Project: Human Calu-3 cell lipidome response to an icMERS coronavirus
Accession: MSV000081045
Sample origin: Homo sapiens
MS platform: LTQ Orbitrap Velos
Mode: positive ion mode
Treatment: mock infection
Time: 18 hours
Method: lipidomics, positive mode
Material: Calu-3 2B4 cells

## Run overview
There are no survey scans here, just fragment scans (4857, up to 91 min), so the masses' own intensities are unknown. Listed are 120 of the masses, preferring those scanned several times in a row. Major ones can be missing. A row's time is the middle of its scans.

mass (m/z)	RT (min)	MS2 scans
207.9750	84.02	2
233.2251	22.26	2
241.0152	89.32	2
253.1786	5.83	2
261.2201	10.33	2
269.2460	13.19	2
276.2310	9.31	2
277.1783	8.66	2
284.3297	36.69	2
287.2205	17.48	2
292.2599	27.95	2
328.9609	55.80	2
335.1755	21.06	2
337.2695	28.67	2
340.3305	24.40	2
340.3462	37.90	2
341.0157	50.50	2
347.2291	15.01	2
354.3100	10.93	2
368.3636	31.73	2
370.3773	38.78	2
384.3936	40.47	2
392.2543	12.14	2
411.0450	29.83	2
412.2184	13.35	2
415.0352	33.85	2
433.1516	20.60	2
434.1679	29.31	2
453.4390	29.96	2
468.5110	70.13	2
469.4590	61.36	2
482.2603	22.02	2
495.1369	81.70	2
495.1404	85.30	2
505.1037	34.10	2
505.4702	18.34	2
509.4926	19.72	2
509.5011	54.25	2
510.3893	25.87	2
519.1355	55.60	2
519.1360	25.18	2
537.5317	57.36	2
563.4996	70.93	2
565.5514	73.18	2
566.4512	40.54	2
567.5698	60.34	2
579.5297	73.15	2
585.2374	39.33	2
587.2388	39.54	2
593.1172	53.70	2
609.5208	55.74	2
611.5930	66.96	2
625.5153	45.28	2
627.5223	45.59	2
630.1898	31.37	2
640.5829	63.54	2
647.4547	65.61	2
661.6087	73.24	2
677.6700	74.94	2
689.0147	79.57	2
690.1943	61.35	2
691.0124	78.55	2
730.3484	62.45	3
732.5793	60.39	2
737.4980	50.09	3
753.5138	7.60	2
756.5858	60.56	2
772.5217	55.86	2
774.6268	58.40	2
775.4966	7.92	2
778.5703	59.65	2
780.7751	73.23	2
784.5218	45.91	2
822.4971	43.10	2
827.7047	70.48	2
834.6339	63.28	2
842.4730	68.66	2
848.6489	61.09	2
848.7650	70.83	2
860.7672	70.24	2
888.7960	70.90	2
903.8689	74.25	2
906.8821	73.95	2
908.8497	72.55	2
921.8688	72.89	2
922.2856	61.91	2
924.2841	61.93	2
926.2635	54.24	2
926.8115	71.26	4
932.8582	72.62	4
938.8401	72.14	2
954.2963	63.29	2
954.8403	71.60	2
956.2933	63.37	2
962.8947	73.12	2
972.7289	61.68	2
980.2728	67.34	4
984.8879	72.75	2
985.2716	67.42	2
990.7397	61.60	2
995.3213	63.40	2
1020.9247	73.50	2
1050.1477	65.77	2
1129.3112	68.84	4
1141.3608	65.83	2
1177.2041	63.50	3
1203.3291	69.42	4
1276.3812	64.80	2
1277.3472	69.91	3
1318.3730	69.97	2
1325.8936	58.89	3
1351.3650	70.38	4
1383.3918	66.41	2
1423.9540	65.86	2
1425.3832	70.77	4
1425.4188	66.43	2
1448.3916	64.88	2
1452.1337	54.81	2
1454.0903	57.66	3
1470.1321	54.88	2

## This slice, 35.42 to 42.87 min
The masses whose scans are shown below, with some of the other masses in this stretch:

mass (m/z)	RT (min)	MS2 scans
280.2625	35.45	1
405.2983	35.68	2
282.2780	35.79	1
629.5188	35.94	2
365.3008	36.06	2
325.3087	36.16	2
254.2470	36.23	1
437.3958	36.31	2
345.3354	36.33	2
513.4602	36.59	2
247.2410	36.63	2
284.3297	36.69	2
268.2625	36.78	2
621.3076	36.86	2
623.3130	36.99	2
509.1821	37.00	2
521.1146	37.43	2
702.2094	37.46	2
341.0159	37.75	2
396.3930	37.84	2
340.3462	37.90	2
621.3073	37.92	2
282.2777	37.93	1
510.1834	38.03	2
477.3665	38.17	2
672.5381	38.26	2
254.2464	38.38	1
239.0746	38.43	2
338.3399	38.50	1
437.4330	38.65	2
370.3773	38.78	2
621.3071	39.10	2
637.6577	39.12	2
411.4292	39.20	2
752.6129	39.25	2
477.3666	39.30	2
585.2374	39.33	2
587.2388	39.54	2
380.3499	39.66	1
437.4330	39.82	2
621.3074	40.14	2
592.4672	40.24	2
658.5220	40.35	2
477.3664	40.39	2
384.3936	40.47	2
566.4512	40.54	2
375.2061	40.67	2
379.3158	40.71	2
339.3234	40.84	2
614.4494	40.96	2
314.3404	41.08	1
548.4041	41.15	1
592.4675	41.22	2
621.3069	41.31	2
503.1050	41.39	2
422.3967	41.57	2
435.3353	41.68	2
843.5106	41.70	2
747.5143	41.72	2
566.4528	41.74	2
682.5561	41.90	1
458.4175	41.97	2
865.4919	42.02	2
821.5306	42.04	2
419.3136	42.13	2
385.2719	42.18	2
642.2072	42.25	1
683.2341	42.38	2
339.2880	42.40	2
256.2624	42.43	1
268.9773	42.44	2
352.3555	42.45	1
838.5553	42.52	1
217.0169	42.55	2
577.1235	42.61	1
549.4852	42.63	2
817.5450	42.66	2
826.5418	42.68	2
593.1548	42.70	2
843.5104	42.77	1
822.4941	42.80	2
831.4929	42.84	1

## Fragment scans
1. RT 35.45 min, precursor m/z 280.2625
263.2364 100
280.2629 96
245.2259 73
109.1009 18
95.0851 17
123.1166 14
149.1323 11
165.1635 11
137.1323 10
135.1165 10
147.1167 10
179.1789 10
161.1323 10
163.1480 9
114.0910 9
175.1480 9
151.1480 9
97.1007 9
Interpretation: The ion is C18H34NO+. Confidence 1.00.
Assigned peaks: m/z 280.2629 C18H34NO+ precursor | m/z 263.2364 C18H31O+ loss of NH3 | m/z 245.2259 C18H29+ loss of H2O + NH3 | m/z 179.1789 C13H23+ | m/z 165.1635 C12H21+ | m/z 163.1480 C12H19+ | m/z 151.1480 C11H19+ | m/z 149.1323 C11H17+ | m/z 147.1167 C11H15+ | m/z 137.1323 C10H17+ | m/z 135.1165 C10H15+ | m/z 123.1166 C9H15+ | m/z 114.0910 C6H12NO+ | m/z 109.1009 C8H13+ | m/z 97.1007 C7H13+ | m/z 95.0851 C7H11+

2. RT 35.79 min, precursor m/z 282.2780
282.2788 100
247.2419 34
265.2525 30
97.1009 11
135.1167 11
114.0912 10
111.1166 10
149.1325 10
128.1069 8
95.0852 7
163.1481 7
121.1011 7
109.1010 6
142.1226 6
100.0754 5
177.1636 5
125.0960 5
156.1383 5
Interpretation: C18H35NO, seen as [M+H]+: FA 18:1 amide. The chain is known only by its carbons and double bonds. (fatty acid amide).
Assigned peaks: m/z 282.2788 C18H36NO+ precursor | m/z 265.2525 C18H33O+ loss of NH3 | m/z 247.2419 C18H31+ loss of H2O + NH3 | m/z 156.1383 C9H18NO+ | m/z 149.1325 C11H17+ | m/z 142.1226 C8H16NO+ | m/z 135.1167 C10H15+ | m/z 128.1069 C7H14NO+ | m/z 125.0960 C8H13O+ | m/z 121.1011 C9H13+ | m/z 114.0912 C6H12NO+ | m/z 111.1166 C8H15+ | m/z 109.1010 C8H13+ | m/z 100.0754 C5H10NO+ | m/z 97.1009 C7H13+ | m/z 95.0852 C7H11+

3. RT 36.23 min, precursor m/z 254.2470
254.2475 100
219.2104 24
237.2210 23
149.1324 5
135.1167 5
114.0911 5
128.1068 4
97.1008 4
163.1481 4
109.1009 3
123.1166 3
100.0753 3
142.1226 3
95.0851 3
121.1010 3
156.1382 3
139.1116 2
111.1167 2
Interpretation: Ion C16H32NO+, likely [M+H]+ of C16H31NO; structure open. Confidence 0.91. Class: Fatty Acyls.
Assigned peaks: m/z 254.2475 C16H32NO+ precursor | m/z 237.2210 C16H29O+ loss of NH3 | m/z 219.2104 C16H27+ loss of H2O + NH3 | m/z 156.1382 C9H18NO+ loss of C7H14 | m/z 142.1226 C8H16NO+ | m/z 139.1116 C9H15O+ | m/z 135.1167 C10H15+ | m/z 128.1068 C7H14NO+ | m/z 123.1166 C9H15+ | m/z 121.1010 C9H13+ | m/z 114.0911 C6H12NO+ | m/z 111.1167 C8H15+ | m/z 109.1009 C8H13+ | m/z 100.0753 C5H10NO+ | m/z 97.1008 C7H13+ | m/z 95.0851 C7H11+

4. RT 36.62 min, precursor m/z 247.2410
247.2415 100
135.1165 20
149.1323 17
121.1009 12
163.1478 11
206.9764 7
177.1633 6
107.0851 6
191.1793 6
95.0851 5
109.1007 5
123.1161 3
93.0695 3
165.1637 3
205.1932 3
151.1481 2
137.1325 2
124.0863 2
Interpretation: The ion is C18H31+. Confidence 1.00.
Assigned peaks: m/z 247.2415 C18H31+ precursor | m/z 191.1793 C14H23+ loss of C4H8 | m/z 177.1633 C13H21+ loss of C5H10 | m/z 165.1637 C12H21+ loss of C6H10 | m/z 163.1478 C12H19+ loss of C6H12 | m/z 151.1481 C11H19+ loss of C7H12 | m/z 149.1323 C11H17+ loss of C7H14 | m/z 137.1325 C10H17+ | m/z 135.1165 C10H15+ | m/z 123.1161 C9H15+ | m/z 121.1009 C9H13+ | m/z 109.1007 C8H13+ | m/z 107.0851 C8H11+ | m/z 95.0851 C7H11+ | m/z 93.0695 C7H9+

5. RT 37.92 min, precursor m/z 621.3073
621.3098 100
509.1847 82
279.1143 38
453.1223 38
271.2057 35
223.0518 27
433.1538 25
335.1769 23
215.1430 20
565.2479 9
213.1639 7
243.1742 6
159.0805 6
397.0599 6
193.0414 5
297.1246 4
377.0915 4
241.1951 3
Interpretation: Ion C33H51O7P2+, likely [M+H]+ of C33H50O7P2; structure open. Confidence 0.96. Class: Benzene and substituted derivatives.
Assigned peaks: m/z 621.3098 C33H51O7P2+ precursor | m/z 565.2479 C29H43O7P2+ loss of C4H8 | m/z 509.1847 C25H35O7P2+ | m/z 453.1223 C21H27O7P2+ | m/z 433.1538 C19H31O7P2+ | m/z 397.0599 C17H19O7P2+ | m/z 377.0915 C15H23O7P2+ | m/z 335.1769 C19H28O3P+ | m/z 297.1246 C15H22O4P+ | m/z 279.1143 C15H20O3P+ | m/z 271.2057 C19H27O+ | m/z 243.1742 C17H23O+ | m/z 223.0518 C11H12O3P+ | m/z 215.1430 C15H19O+ | m/z 213.1639 C16H21+ | m/z 159.0805 C11H11O+

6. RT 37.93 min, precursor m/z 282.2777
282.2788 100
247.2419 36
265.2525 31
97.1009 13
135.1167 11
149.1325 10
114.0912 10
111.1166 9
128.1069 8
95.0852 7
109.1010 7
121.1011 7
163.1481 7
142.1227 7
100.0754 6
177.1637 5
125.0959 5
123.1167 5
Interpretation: [M+H]+ of FA 18:1 amide, C18H35NO; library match, given at the level the spectrum supports. Class: fatty acid amide.
Assigned peaks: m/z 282.2788 C18H36NO+ precursor | m/z 265.2525 C18H33O+ loss of NH3 | m/z 247.2419 C18H31+ loss of H2O + NH3 | m/z 149.1325 C11H17+ | m/z 142.1227 C8H16NO+ | m/z 135.1167 C10H15+ | m/z 128.1069 C7H14NO+ | m/z 125.0959 C8H13O+ | m/z 123.1167 C9H15+ | m/z 121.1011 C9H13+ | m/z 114.0912 C6H12NO+ | m/z 111.1166 C8H15+ | m/z 109.1010 C8H13+ | m/z 100.0754 C5H10NO+ | m/z 97.1009 C7H13+ | m/z 95.0852 C7H11+

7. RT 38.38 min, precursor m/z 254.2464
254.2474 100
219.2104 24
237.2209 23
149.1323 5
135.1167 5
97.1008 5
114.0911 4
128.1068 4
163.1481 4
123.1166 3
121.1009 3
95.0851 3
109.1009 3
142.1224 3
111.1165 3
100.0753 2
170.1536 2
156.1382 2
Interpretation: Ion C16H32NO+, likely [M+H]+ of C16H31NO; structure open. Confidence 0.91. Class: Fatty Acyls.
Assigned peaks: m/z 254.2474 C16H32NO+ precursor | m/z 237.2209 C16H29O+ loss of NH3 | m/z 219.2104 C16H27+ loss of H2O + NH3 | m/z 170.1536 C10H20NO+ loss of C6H12 | m/z 156.1382 C9H18NO+ loss of C7H14 | m/z 142.1224 C8H16NO+ | m/z 135.1167 C10H15+ | m/z 128.1068 C7H14NO+ | m/z 123.1166 C9H15+ | m/z 121.1009 C9H13+ | m/z 114.0911 C6H12NO+ | m/z 111.1165 C8H15+ | m/z 109.1009 C8H13+ | m/z 100.0753 C5H10NO+ | m/z 97.1008 C7H13+ | m/z 95.0851 C7H11+

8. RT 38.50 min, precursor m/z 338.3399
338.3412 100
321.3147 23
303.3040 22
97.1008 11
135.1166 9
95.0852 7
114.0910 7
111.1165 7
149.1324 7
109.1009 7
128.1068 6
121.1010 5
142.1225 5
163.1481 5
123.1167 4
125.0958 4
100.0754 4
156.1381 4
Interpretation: [M+H]+ of FA 22:1 amide, C22H43NO; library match, given at the level the spectrum supports.
Assigned peaks: m/z 338.3412 C22H44NO+ precursor | m/z 321.3147 C22H41O+ loss of NH3 | m/z 303.3040 C22H39+ loss of H2O + NH3 | m/z 163.1481 C12H19+ | m/z 156.1381 C9H18NO+ | m/z 149.1324 C11H17+ | m/z 142.1225 C8H16NO+ | m/z 135.1166 C10H15+ | m/z 128.1068 C7H14NO+ | m/z 125.0958 C8H13O+ | m/z 123.1167 C9H15+ | m/z 121.1010 C9H13+ | m/z 114.0910 C6H12NO+ | m/z 111.1165 C8H15+ | m/z 109.1009 C8H13+ | m/z 100.0754 C5H10NO+ | m/z 97.1008 C7H13+ | m/z 95.0852 C7H11+

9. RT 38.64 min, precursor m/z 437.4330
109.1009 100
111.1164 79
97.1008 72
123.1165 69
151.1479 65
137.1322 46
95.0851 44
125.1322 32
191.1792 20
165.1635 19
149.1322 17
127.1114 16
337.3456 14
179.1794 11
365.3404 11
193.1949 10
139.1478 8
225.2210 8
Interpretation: The ion is C29H57O2+. Confidence 0.96.
Assigned peaks: m/z 365.3404 C24H45O2+ loss of C5H12 | m/z 337.3456 C23H45O+ | m/z 225.2210 C15H29O+ | m/z 193.1949 C14H25+ | m/z 191.1792 C14H23+ | m/z 179.1794 C13H23+ | m/z 165.1635 C12H21+ | m/z 151.1479 C11H19+ | m/z 149.1322 C11H17+ | m/z 139.1478 C10H19+ | m/z 137.1322 C10H17+ | m/z 127.1114 C8H15O+ | m/z 125.1322 C9H17+ | m/z 123.1165 C9H15+ | m/z 111.1164 C8H15+ | m/z 109.1009 C8H13+ | m/z 97.1008 C7H13+ | m/z 95.0851 C7H11+

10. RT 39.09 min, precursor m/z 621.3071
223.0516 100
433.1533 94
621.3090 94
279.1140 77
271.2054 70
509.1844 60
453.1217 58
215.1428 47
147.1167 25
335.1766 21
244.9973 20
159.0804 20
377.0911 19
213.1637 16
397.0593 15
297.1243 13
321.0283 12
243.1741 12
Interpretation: Ion C33H51O7P2+, likely [M+H]+ of C33H50O7P2; structure open. Confidence 0.96. Class: Benzene and substituted derivatives.
Assigned peaks: m/z 621.3090 C33H51O7P2+ precursor | m/z 509.1844 C25H35O7P2+ | m/z 453.1217 C21H27O7P2+ | m/z 433.1533 C19H31O7P2+ | m/z 397.0593 C17H19O7P2+ | m/z 377.0911 C15H23O7P2+ | m/z 335.1766 C19H28O3P+ | m/z 321.0283 C11H15O7P2+ | m/z 297.1243 C15H22O4P+ | m/z 279.1140 C15H20O3P+ | m/z 271.2054 C19H27O+ | m/z 244.9973 C5H11O7P2+ | m/z 243.1741 C17H23O+ | m/z 223.0516 C11H12O3P+ | m/z 215.1428 C15H19O+ | m/z 213.1637 C16H21+ | m/z 159.0804 C11H11O+ | m/z 147.1167 C11H15+

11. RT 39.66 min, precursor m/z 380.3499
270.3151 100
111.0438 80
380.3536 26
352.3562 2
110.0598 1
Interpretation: Ion C24H46NO2+, likely [M+H]+ of C24H45NO2; structure open. Confidence 0.92.
Chance of each structure for C24H45NO2 [M+H]+: CCCCCCCCCCCCCCCCCCNCc1ccc(CO)o1 (in silico), p=0.23 | other, p=0.77
Assigned peaks: m/z 380.3536 C24H46NO2+ precursor | m/z 270.3151 C18H40N+ | m/z 111.0438 C6H7O2+

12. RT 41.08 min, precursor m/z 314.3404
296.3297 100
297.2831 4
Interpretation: The ion is C20H44NO+. Confidence 0.99.
Chance of each structure for C20H43NO [M+H]+: Paecilaminol, CCC(C)CC(C)CCCCCCCCCCC(O)C(C)N, p=0.21 | other, p=0.79
Assigned peaks: m/z 296.3297 C20H42N+ loss of H2O

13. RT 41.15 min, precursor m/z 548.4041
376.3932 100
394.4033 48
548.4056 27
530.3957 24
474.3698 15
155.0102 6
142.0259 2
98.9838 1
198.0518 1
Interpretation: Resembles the [M+H]+ spectrum of LPE O-18:2 (m/z 464.3136); the precursor differs by +C6H12. That gives C29H58NO6P ([M+H]+). Probably C6H12 more (longer chain); the site is not known. The scaffold is a hypothesis.
Assigned peaks: m/z 548.4056 C29H59NO6P+ precursor | m/z 474.3698 C26H53NO4P+ loss of C3H6O2 | m/z 394.4033 C26H52NO+ | m/z 376.3932 C26H50N+ | m/z 155.0102 C3H8O5P+ | m/z 142.0259 C2H9NO4P+ | m/z 98.9838 H4O4P+

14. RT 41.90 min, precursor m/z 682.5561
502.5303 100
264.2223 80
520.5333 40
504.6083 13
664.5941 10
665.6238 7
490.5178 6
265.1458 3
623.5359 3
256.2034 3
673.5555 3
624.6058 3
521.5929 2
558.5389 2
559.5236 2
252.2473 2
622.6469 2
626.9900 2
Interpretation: Best ion formula, uncertain: C40H76NO7+. This scan alone may not settle the call.

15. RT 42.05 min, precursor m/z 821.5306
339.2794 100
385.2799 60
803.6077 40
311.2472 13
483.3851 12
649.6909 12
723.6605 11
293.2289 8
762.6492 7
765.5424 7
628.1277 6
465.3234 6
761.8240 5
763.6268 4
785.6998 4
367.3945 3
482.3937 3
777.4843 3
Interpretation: Best ion formula, uncertain: C46H78O10P+. This scan alone may not settle the call.

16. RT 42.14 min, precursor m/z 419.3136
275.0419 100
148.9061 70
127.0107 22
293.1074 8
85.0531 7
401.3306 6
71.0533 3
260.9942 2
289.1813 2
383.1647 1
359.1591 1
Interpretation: The ion is C26H43O4+. This scan alone may not settle the call. Much of the strong signal is not assigned to this ion.

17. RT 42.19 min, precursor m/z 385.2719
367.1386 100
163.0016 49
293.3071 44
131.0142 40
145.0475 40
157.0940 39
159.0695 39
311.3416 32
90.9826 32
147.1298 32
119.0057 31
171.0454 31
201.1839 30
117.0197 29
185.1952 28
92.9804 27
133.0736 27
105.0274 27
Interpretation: The ion is C25H37O3+. This scan alone may not settle the call. Much of the strong signal is not assigned to this ion.

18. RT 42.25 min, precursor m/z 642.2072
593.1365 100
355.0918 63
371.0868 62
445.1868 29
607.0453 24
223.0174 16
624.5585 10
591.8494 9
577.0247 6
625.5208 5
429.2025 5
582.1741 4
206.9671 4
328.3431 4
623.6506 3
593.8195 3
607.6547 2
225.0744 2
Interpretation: Likely siloxane background ion. This scan alone may not settle the call. Confidence 0.93.

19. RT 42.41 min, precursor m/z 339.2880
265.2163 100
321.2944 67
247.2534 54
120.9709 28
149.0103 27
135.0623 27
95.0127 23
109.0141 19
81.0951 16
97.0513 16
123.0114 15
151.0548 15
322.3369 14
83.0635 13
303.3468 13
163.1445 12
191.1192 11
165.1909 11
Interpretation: Best ion formula, uncertain: C21H39O3+. Much of the strong signal is not assigned to this ion.

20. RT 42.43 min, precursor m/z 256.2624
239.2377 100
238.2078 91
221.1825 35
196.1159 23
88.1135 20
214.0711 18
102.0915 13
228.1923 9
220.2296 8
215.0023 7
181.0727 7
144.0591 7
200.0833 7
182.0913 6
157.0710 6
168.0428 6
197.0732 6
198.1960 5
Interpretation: The ion is C16H34NO+. Much of the strong signal is not assigned to this ion.

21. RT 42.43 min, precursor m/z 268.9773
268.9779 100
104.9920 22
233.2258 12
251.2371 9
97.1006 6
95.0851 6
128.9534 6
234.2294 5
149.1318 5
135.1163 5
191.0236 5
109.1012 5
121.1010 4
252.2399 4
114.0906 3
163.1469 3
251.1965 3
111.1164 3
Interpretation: No formula scored well. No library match.

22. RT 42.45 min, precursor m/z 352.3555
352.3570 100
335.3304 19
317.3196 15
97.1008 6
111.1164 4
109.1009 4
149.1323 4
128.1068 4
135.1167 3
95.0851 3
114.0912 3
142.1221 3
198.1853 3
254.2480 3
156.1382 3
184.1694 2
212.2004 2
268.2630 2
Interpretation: Ion C23H46NO+, likely [M+H]+ of C23H45NO; structure open. Confidence 0.97. Class: Fatty Acyls.
Assigned peaks: m/z 352.3570 C23H46NO+ precursor | m/z 335.3304 C23H43O+ loss of NH3 | m/z 317.3196 C23H41+ loss of H2O + NH3 | m/z 268.2630 C17H34NO+ loss of C6H12 | m/z 254.2480 C16H32NO+ loss of C7H14 | m/z 212.2004 C13H26NO+ | m/z 198.1853 C12H24NO+ | m/z 184.1694 C11H22NO+ | m/z 156.1382 C9H18NO+ | m/z 149.1323 C11H17+ | m/z 142.1221 C8H16NO+ | m/z 135.1167 C10H15+ | m/z 128.1068 C7H14NO+ | m/z 114.0912 C6H12NO+ | m/z 111.1164 C8H15+ | m/z 109.1009 C8H13+ | m/z 97.1008 C7H13+ | m/z 95.0851 C7H11+

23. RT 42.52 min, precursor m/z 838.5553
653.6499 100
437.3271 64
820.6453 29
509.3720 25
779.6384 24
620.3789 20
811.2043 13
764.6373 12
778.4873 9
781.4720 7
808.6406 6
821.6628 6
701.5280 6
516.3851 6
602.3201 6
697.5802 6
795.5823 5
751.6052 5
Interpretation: Best ion formula, uncertain: C46H81NO10P+. This scan alone may not settle the call. Much of the strong signal is not assigned to this ion.

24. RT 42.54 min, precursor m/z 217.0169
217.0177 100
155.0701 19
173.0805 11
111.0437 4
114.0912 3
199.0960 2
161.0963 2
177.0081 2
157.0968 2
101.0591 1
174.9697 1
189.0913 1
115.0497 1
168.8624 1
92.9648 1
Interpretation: No formula scored well. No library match.

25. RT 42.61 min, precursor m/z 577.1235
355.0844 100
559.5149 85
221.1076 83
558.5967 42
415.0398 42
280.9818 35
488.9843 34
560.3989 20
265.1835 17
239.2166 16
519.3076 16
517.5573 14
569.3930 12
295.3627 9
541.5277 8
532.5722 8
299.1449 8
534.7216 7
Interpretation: Likely siloxane background ion. This scan alone may not settle the call. Confidence 0.93.

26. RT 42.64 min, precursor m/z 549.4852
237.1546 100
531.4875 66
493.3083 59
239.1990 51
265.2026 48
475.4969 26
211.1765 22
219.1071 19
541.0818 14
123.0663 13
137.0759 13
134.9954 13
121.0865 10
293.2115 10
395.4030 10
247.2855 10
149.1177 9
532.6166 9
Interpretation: The ion is C35H65O4+. This scan alone may not settle the call.

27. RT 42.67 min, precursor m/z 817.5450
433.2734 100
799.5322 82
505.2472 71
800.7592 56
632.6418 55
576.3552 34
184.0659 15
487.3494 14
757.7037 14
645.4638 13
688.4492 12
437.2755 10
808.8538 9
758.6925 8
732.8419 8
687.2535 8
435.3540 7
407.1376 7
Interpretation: A weak lead: PC 38:9, C46H74NO8P, [M+NH4]+. This scan alone may not settle the call. Confidence 0.66.
Assigned peaks: m/z 688.4492 C43H63NO4P+ | m/z 645.4638 C39H66O5P+ | m/z 505.2472 C26H38N2O6P+ | m/z 487.3494 C22H52N2O7P+ | m/z 437.2755 C20H42N2O6P+ | m/z 433.2734 C29H37O3+

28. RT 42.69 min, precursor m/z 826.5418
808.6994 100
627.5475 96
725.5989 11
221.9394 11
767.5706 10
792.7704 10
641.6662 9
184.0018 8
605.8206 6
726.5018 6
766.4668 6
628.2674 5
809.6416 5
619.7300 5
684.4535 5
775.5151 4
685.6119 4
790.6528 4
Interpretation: Best ion formula, uncertain: C41H81NO13P+. This ion alone may not settle the call.

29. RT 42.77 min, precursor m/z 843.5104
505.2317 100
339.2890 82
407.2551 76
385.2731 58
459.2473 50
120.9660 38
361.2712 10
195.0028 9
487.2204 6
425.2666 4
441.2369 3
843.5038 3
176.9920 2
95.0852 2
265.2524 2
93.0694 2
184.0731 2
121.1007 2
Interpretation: Best ion formula, uncertain: C46H77NaO10P+.
Assigned peaks: m/z 843.5038 C46H77NaO10P+ precursor | m/z 505.2317 C25H39NaO7P+ | m/z 487.2204 C25H37NaO6P+ | m/z 459.2473 C21H41NaO7P+ | m/z 385.2731 C25H37O3+ | m/z 361.2712 C21H38NaO3+ | m/z 339.2890 C21H39O3+ | m/z 195.0028 C3H9NaO6P+

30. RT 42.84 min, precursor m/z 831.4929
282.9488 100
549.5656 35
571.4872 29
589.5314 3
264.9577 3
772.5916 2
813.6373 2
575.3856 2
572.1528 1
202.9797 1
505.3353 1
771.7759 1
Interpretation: Probably PI 32:1, C41H77O13P, as [M+Na]+. This scan alone may not settle the call. Confidence 0.89.
Assigned peaks: m/z 282.9488 C6H4O11P+

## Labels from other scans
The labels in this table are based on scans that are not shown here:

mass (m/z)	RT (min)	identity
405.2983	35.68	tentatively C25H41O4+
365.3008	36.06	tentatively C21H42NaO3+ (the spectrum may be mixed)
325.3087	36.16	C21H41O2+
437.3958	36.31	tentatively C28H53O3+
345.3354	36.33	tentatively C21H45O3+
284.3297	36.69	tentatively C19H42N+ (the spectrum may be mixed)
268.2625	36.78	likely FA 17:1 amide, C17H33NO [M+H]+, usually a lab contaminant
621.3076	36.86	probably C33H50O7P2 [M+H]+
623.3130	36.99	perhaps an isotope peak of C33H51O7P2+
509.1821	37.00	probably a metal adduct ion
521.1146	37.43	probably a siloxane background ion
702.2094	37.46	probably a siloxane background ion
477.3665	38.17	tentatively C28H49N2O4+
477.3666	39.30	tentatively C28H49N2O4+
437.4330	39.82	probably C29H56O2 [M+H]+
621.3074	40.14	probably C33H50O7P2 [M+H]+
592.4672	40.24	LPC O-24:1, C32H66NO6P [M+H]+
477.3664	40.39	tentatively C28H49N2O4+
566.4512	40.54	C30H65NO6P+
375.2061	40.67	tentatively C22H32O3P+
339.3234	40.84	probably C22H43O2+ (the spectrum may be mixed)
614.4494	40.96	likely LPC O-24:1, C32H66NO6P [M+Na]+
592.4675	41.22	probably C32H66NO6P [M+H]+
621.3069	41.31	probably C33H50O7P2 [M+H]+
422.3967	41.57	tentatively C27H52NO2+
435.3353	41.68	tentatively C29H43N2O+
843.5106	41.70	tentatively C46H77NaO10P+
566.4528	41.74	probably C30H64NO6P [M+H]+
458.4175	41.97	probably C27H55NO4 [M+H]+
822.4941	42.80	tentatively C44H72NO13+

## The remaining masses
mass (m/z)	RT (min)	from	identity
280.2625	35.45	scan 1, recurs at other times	C18H34NO+ (perhaps background, or a peak's tail)
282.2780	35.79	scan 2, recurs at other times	putatively FA 18:1 amide, C18H35NO [M+H]+, usually a lab contaminant (perhaps background, or a peak's tail)
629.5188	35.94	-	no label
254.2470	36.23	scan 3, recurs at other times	probably C16H31NO [M+H]+ (perhaps background, or a peak's tail)
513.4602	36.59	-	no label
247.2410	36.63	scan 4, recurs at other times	C18H31+ (perhaps background, or a peak's tail)
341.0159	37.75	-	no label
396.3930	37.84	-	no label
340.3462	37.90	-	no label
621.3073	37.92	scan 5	probably C33H50O7P2 [M+H]+
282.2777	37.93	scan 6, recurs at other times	putatively FA 18:1 amide, C18H35NO [M+H]+, usually a lab contaminant (perhaps background, or a peak's tail)
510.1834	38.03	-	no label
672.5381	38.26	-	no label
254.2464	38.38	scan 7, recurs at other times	probably C16H31NO [M+H]+ (perhaps background, or a peak's tail)
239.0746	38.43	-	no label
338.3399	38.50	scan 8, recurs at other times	putatively FA 22:1 amide, C22H43NO [M+H]+, usually a lab contaminant (perhaps background, or a peak's tail)
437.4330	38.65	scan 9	C29H57O2+
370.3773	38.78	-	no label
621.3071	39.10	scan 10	probably C33H50O7P2 [M+H]+
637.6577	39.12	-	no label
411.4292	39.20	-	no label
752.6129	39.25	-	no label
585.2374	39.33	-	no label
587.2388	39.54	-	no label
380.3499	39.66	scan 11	probably C24H45NO2 [M+H]+
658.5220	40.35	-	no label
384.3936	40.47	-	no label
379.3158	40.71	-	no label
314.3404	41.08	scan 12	C20H44NO+
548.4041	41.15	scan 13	probably C29H58NO6P [M+H]+
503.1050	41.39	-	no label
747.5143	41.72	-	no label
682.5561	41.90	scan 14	tentatively C40H76NO7+
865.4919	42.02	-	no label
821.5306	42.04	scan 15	tentatively C46H78O10P+
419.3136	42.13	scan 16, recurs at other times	probably C26H43O4+ (the spectrum may be mixed) (perhaps background, or a peak's tail)
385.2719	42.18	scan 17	probably C25H37O3+ (the spectrum may be mixed)
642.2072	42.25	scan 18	probably a siloxane background ion
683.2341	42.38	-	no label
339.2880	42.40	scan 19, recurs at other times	tentatively C21H39O3+ (the spectrum may be mixed) (perhaps background, or a peak's tail)
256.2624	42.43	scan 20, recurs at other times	probably C16H34NO+ (the spectrum may be mixed) (perhaps background, or a peak's tail)
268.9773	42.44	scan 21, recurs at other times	no label (perhaps background, or a peak's tail)
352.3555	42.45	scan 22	probably C23H45NO [M+H]+
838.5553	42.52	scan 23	tentatively C46H81NO10P+ (the spectrum may be mixed)
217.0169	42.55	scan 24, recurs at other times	no label (perhaps background, or a peak's tail)
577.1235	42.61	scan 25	probably a siloxane background ion
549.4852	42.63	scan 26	probably C35H65O4+
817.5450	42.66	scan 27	tentatively PC 38:9, C46H74NO8P [M+NH4]+
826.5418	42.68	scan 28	tentatively C41H81NO13P+
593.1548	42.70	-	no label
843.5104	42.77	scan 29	tentatively C46H77NaO10P+
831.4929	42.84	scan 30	likely PI 32:1, C41H77O13P [M+Na]+